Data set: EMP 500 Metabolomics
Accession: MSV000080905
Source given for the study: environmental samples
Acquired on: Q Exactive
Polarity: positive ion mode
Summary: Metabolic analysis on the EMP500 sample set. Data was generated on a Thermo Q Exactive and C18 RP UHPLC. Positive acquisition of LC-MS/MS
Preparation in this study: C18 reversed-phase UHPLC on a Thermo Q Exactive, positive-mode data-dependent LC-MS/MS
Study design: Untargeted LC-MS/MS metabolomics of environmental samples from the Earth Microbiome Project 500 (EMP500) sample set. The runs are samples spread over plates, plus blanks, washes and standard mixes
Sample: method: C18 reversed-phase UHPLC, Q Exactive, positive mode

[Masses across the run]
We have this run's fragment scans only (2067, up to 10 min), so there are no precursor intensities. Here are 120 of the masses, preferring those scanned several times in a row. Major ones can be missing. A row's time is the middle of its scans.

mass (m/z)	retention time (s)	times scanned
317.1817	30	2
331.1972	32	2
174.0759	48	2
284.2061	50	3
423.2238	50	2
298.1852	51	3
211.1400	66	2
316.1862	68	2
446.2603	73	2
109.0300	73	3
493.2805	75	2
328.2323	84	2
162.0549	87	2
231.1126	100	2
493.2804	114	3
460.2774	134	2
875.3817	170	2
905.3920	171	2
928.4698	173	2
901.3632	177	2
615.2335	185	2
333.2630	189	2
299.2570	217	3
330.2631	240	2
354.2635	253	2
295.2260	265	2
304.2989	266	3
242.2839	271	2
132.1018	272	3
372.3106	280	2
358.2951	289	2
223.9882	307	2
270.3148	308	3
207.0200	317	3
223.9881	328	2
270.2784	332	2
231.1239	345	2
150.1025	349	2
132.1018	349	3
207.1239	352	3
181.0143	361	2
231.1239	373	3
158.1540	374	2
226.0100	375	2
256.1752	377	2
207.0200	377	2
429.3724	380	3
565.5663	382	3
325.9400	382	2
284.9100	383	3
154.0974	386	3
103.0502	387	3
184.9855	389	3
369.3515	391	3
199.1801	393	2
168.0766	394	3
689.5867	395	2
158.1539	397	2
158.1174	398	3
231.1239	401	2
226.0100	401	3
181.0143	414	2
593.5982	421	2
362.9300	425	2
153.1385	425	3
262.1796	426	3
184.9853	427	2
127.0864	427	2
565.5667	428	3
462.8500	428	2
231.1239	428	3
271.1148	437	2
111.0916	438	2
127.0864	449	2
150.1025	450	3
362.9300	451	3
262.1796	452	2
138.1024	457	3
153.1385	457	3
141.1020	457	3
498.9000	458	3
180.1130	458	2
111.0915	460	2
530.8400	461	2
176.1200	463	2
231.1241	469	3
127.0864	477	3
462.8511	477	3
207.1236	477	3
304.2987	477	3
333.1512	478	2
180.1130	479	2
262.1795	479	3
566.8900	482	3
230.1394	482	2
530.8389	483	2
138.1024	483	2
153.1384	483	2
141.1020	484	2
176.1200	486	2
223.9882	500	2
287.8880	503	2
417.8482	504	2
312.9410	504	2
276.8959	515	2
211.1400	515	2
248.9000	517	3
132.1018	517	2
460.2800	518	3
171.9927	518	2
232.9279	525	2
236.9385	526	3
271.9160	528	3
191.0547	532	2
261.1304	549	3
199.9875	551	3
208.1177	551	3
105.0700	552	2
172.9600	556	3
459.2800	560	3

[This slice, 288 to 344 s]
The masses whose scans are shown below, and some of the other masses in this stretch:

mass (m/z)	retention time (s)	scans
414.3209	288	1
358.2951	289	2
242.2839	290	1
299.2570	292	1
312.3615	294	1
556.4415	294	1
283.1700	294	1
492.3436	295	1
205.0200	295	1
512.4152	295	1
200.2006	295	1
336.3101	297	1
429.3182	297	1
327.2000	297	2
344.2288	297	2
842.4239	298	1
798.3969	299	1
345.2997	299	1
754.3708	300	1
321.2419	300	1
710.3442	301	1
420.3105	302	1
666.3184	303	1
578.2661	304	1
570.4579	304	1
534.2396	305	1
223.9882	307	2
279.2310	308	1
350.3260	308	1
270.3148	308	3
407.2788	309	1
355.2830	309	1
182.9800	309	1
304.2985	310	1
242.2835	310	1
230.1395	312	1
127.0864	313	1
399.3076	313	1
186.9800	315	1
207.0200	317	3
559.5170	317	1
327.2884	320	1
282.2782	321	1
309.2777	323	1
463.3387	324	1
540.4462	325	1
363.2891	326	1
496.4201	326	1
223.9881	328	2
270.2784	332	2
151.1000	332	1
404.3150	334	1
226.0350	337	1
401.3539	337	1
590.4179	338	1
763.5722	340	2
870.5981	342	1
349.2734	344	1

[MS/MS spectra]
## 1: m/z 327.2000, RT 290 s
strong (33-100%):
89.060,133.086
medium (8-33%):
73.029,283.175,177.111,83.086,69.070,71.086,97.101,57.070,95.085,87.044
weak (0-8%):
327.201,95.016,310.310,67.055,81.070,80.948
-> [M+H]+ of C14H30O8, probably heptaethylene glycol, OCCOCCOCCOCCOCCOCCOCCO. Estimated probability 0.70. Likely class: Organooxygen compounds.
Possible structures for C14H30O8 [M+H]+ (probability): heptaethylene glycol, OCCOCCOCCOCCOCCOCCOCCO 70%; not listed 30%
Peak assignments: m/z 327.201 C14H31O8+ (precursor); m/z 283.175 C12H27O7+ (C2H4O lost); m/z 177.111 C8H17O4+ (C6H14O4 lost); m/z 133.086 C6H13O3+ (C8H18O5 lost); m/z 97.101 C7H13+; m/z 95.085 C7H11+; m/z 89.060 C4H9O2+; m/z 87.044 C4H7O2+; m/z 83.086 C6H11+; m/z 81.070 C6H9+; m/z 73.029 C3H5O2+; m/z 71.086 C5H11+; m/z 69.070 C5H9+; m/z 67.055 C5H7+; m/z 57.070 C4H9+

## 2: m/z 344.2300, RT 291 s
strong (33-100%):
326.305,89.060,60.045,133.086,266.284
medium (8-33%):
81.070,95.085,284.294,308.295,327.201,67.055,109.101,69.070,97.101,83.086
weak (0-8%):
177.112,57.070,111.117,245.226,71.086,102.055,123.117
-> Small ions: 123.117 C9H15+, 111.117 C8H15+, 109.101 C8H13+, 102.055 C4H8NO2+, 97.101 C7H13+, 95.085 C7H11+, 89.060 C4H9O2+, 83.086 C6H11+, 81.070 C6H9+, 71.086 C5H11+, 69.070 C5H9+, 67.055 C5H7+, 60.045 C2H6NO+, 57.070 C4H9+. Formula: undetermined. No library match.

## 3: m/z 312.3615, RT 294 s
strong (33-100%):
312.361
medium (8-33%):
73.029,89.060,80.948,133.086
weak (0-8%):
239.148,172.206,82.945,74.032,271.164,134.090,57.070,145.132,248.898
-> Small ions: 172.206 C11H26N+, 89.060 C4H9O2+, 73.029 C3H5O2+, 57.070 C4H9+. Formula: undetermined. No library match.

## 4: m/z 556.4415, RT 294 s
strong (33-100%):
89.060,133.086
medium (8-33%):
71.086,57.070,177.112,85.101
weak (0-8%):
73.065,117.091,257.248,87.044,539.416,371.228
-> [M+NH4]+ of C28H58O9; probably Octaethylene glycol monododecyl ether, CCCCCCCCCCCCOCCOCCOCCOCCOCCOCCOCCOCCO or a near isomer. Estimated probability 0.74. Likely class: Organooxygen compounds.
Peak assignments: m/z 539.416 C28H59O9+ (NH3 lost); m/z 371.228 C16H35O9+ (C12H27N lost); m/z 257.248 C16H33O2+; m/z 177.112 C8H17O4+; m/z 133.086 C6H13O3+; m/z 117.091 C6H13O2+; m/z 89.060 C4H9O2+; m/z 87.044 C4H7O2+; m/z 85.101 C6H13+; m/z 73.065 C4H9O+; m/z 71.086 C5H11+; m/z 57.070 C4H9+

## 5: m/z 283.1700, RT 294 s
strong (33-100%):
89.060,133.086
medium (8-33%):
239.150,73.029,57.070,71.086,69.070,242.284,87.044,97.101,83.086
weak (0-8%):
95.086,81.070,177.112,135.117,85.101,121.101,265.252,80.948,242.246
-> Small ions: 135.117 C10H15+, 133.086 C6H13O3+, 121.101 C9H13+, 97.101 C7H13+, 95.086 C7H11+, 89.060 C4H9O2+, 87.044 C4H7O2+, 85.101 C6H13+, 83.086 C6H11+, 81.070 C6H9+, 73.029 C3H5O2+, 71.086 C5H11+, 69.070 C5H9+, 57.070 C4H9+. Formula: undetermined. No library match.

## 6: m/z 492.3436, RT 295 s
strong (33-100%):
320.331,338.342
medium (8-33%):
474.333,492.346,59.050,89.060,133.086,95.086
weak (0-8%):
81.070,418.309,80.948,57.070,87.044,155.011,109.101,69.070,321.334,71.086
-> Likely the lipid LPE O-20:2 (C25H50NO6P, [M+H]+). Estimated probability 0.80.
Peak assignments: m/z 492.346 C25H51NO6P+ (precursor); m/z 474.333 C25H49NO5P+ (H2O lost); m/z 418.309 C22H45NO4P+ (C3H6O2 lost); m/z 338.342 C22H44NO+ (C3H7O5P lost); m/z 320.331 C22H42N+ (C3H9O6P lost); m/z 155.011 C3H8O5P+; m/z 109.101 C8H13+; m/z 95.086 C7H11+; m/z 87.044 C4H7O2+; m/z 81.070 C6H9+; m/z 71.086 C5H11+; m/z 69.070 C5H9+; m/z 59.050 C3H7O+; m/z 57.070 C4H9+

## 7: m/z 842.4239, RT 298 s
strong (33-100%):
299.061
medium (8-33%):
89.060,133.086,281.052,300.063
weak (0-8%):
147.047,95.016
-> Small ions: 133.086 C6H13O3+, 89.060 C4H9O2+. Formula: undetermined. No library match.

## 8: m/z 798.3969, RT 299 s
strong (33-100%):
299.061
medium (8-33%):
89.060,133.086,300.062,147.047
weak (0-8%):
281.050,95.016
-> Reads as siloxane background ion. Estimated probability 0.95.

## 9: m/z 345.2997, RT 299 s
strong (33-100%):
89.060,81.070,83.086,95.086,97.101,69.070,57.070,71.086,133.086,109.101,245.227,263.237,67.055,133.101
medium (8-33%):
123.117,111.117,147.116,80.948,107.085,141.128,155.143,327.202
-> C20H41O4+; most likely C20H40O4 as [M+H]+. No structure assigned. Estimated probability 0.93. Likely class: Fatty Acyls.
Peak assignments: m/z 263.237 C18H31O+; m/z 245.227 C18H29+; m/z 155.143 C10H19O+ (C10H22O3 lost); m/z 147.116 C11H15+; m/z 141.128 C9H17O+; m/z 133.101 C10H13+; m/z 123.117 C9H15+; m/z 111.117 C8H15+; m/z 109.101 C8H13+; m/z 107.085 C8H11+; m/z 97.101 C7H13+; m/z 95.086 C7H11+; m/z 83.086 C6H11+; m/z 81.070 C6H9+; m/z 71.086 C5H11+; m/z 69.070 C5H9+; m/z 67.055 C5H7+; m/z 57.070 C4H9+

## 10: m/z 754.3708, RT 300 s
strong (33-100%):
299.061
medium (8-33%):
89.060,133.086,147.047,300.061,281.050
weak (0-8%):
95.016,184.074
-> Reads as siloxane background ion. Estimated probability 0.95.

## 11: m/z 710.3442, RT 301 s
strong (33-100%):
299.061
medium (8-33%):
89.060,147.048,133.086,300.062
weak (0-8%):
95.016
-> Reads as siloxane background ion. Estimated probability 0.95.

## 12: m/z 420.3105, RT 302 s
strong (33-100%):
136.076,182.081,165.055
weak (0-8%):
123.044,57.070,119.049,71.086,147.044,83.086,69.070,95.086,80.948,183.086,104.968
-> C25H41NO4, seen as [M+H]+. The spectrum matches Tyr-C16:0, CCCCCCCCCCCCCCCC(=O)NC(Cc1ccc(O)cc1)C(=O)O (MSI level 2). Chain isomers are possible. Compound class: Organic acids and derivatives / Carboxylic acids and derivatives.
Peak assignments: m/z 182.081 C9H12NO3+; m/z 165.055 C9H9O3+; m/z 147.044 C9H7O2+; m/z 136.076 C8H10NO+; m/z 123.044 C7H7O2+; m/z 119.049 C8H7O+; m/z 95.086 C7H11+; m/z 83.086 C6H11+; m/z 71.086 C5H11+; m/z 69.070 C5H9+; m/z 57.070 C4H9+

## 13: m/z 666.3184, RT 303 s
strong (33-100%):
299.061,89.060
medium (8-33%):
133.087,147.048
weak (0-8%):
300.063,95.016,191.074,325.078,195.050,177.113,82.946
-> Reads as siloxane background ion. Estimated probability 0.95.

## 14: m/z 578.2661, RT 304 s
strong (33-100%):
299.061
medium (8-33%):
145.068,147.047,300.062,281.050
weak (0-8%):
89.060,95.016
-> Reads as siloxane background ion. Estimated probability 0.95.

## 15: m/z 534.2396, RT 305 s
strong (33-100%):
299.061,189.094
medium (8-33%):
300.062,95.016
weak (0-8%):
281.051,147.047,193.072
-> Reads as siloxane background ion. Estimated probability 0.95.

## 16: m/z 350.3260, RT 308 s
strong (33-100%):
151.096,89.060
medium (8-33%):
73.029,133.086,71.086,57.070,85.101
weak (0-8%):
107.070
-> C19H44NO4+; most likely C19H40O4 as [M+NH4]+. No structure assigned. Estimated probability 0.94. Likely class: Organooxygen compounds.
Possible structures for C19H40O4 [M+NH4]+ (probability): 2-[2-(2-tridecoxyethoxy)ethoxy]ethanol, CCCCCCCCCCCCCOCCOCCOCCO 50%; 2-[2-(2-tridecan-2-yloxyethoxy)ethoxy]ethanol, CCCCCCCCCCCC(C)OCCOCCOCCO 9%; not listed 41%
Peak assignments: m/z 151.096 C6H15O4+ (C13H29N lost); m/z 107.070 C4H11O3+; m/z 85.101 C6H13+; m/z 73.029 C3H5O2+; m/z 71.086 C5H11+; m/z 57.070 C4H9+

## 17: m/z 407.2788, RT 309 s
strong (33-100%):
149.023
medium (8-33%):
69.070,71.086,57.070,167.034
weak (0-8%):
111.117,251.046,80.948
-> C24H39O5+; most likely C24H38O5 as [M+H]+. No structure assigned. Estimated probability 0.97. Likely class: Benzene and substituted derivatives.
Peak assignments: m/z 167.034 C8H7O4+; m/z 149.023 C8H5O3+; m/z 111.117 C8H15+; m/z 71.086 C5H11+; m/z 69.070 C5H9+; m/z 57.070 C4H9+

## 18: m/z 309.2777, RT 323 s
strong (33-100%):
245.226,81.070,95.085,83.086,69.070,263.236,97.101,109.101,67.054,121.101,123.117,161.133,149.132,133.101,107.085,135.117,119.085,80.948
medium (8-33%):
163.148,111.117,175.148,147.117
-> C20H37O2+; most likely C20H36O2 as [M+H]+. No structure assigned. Estimated probability 0.70. Likely class: Fatty Acyls.
Peak assignments: m/z 263.236 C18H31O+ (C2H6O lost); m/z 245.226 C18H29+; m/z 163.148 C12H19+ (C8H18O2 lost); m/z 161.133 C12H17+; m/z 149.132 C11H17+ (C9H20O2 lost); m/z 147.117 C11H15+; m/z 135.117 C10H15+ (C10H22O2 lost); m/z 133.101 C10H13+; m/z 123.117 C9H15+ (C11H22O2 lost); m/z 121.101 C9H13+ (C11H24O2 lost); m/z 119.085 C9H11+; m/z 111.117 C8H15+ (C12H22O2 lost); m/z 109.101 C8H13+; m/z 107.085 C8H11+; m/z 97.101 C7H13+; m/z 95.085 C7H11+; m/z 83.086 C6H11+; m/z 81.070 C6H9+; m/z 69.070 C5H9+; m/z 67.054 C5H7+

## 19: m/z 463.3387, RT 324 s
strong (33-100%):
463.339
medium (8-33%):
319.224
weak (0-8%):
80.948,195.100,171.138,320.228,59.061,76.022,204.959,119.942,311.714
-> Ion formula probably C28H47O5+. This scan alone may not settle the call.

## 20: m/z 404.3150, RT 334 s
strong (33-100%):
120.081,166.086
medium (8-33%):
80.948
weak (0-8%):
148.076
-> Ion formula C25H42NO3+; adduct and structure open. Estimated probability 1.00. Likely class: Carboxylic acids and derivatives.
Peak assignments: m/z 166.086 C9H12NO2+; m/z 148.076 C9H10NO+; m/z 120.081 C8H10N+

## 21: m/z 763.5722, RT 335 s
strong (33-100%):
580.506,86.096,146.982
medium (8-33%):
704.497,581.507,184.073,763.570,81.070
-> Lipid SM 37:3;O2 (C42H81N2O6P, [M+Na]+); chains and positions are not fixed. Estimated probability 0.97.
Peak assignments: m/z 763.570 C42H81N2NaO6P+ (precursor); m/z 704.497 C39H72NNaO6P+ (C3H9N lost); m/z 146.982 C2H5NaO4P+; m/z 86.096 C5H12N+; m/z 81.070 C6H9+

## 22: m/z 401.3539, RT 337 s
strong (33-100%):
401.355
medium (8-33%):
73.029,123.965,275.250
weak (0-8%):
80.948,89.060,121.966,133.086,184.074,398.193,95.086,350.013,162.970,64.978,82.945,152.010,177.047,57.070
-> Small ions: 133.086 C6H13O3+, 95.086 C7H11+, 89.060 C4H9O2+, 73.029 C3H5O2+, 57.070 C4H9+. Formula: undetermined. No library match.

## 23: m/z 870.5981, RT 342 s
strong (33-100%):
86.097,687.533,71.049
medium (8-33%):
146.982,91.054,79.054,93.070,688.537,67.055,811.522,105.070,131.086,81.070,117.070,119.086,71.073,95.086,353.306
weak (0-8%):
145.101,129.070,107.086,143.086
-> Small ions: 145.101 C11H13+, 143.086 C11H11+, 131.086 C10H11+, 129.070 C10H9+, 119.086 C9H11+, 117.070 C9H9+, 107.086 C8H11+, 105.070 C8H9+, 95.086 C7H11+, 93.070 C7H9+, 91.054 C7H7+, 86.097 C5H12N+, 81.070 C6H9+, 79.054 C6H7+, 71.049 C4H7O+, 67.055 C5H7+. Formula: undetermined. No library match.

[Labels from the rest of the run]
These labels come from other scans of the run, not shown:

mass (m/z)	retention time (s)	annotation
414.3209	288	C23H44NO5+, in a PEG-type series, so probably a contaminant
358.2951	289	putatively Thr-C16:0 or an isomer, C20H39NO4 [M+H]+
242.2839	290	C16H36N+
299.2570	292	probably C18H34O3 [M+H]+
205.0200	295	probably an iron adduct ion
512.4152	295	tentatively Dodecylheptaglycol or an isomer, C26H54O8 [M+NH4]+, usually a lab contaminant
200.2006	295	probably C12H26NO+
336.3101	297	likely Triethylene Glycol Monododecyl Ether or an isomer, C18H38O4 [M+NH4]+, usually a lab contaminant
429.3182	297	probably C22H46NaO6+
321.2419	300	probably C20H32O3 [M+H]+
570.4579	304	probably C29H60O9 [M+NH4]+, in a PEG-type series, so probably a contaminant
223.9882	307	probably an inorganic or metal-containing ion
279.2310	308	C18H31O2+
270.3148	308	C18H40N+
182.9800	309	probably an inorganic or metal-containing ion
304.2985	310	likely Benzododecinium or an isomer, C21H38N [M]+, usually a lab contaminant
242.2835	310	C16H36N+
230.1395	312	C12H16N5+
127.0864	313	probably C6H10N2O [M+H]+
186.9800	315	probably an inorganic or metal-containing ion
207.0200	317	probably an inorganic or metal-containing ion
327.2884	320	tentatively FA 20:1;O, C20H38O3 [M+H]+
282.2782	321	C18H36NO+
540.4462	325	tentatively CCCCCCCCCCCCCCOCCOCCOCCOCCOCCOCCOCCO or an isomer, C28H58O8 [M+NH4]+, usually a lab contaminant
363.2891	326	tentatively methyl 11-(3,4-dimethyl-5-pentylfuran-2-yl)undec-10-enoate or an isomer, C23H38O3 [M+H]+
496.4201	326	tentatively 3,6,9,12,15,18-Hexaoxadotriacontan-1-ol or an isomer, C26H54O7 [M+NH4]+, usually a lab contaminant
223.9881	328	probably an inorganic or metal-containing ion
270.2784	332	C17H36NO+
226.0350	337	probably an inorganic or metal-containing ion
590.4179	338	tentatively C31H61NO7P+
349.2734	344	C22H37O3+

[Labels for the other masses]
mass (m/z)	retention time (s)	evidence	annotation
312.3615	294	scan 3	unassigned
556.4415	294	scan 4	likely Octaethylene glycol monododecyl ether or an isomer, C28H58O9 [M+NH4]+, usually a lab contaminant
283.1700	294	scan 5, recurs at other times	unassigned (perhaps background, or a peak's tail)
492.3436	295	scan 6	likely LPE O-20:2, C25H50NO6P [M+H]+
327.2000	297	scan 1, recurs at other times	likely heptaethylene glycol, C14H30O8 [M+H]+, usually a lab contaminant (perhaps background, or a peak's tail)
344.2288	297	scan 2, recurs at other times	unassigned (perhaps background, or a peak's tail)
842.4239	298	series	probably a PEG-type polymer or detergent, in a series with steps of C2H4O
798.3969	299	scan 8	probably a siloxane background ion, in a PEG-type series, so probably a contaminant
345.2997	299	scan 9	probably C20H40O4 [M+H]+
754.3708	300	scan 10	probably a siloxane background ion, in a PEG-type series, so probably a contaminant
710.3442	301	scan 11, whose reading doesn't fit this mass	probably a PEG-type polymer or detergent, in a series with steps of C2H4O
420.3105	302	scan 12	putatively Tyr-C16:0 or an isomer, C25H41NO4 [M+H]+
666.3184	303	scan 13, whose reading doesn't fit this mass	probably a PEG-type polymer or detergent, in a series with steps of C2H4O
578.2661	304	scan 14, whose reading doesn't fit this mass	unassigned
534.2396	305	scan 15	probably a siloxane background ion
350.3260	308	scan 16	probably C19H40O4 [M+NH4]+, in a PEG-type series, so probably a contaminant
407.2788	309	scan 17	probably C24H38O5 [M+H]+
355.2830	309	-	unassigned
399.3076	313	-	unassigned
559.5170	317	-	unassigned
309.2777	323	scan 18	probably C20H36O2 [M+H]+
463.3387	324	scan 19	tentatively C28H47O5+
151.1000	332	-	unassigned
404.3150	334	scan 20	C25H42NO3+
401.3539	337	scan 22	unassigned
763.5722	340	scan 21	SM 37:3;O2, C42H81N2O6P [M+Na]+
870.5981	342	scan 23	unassigned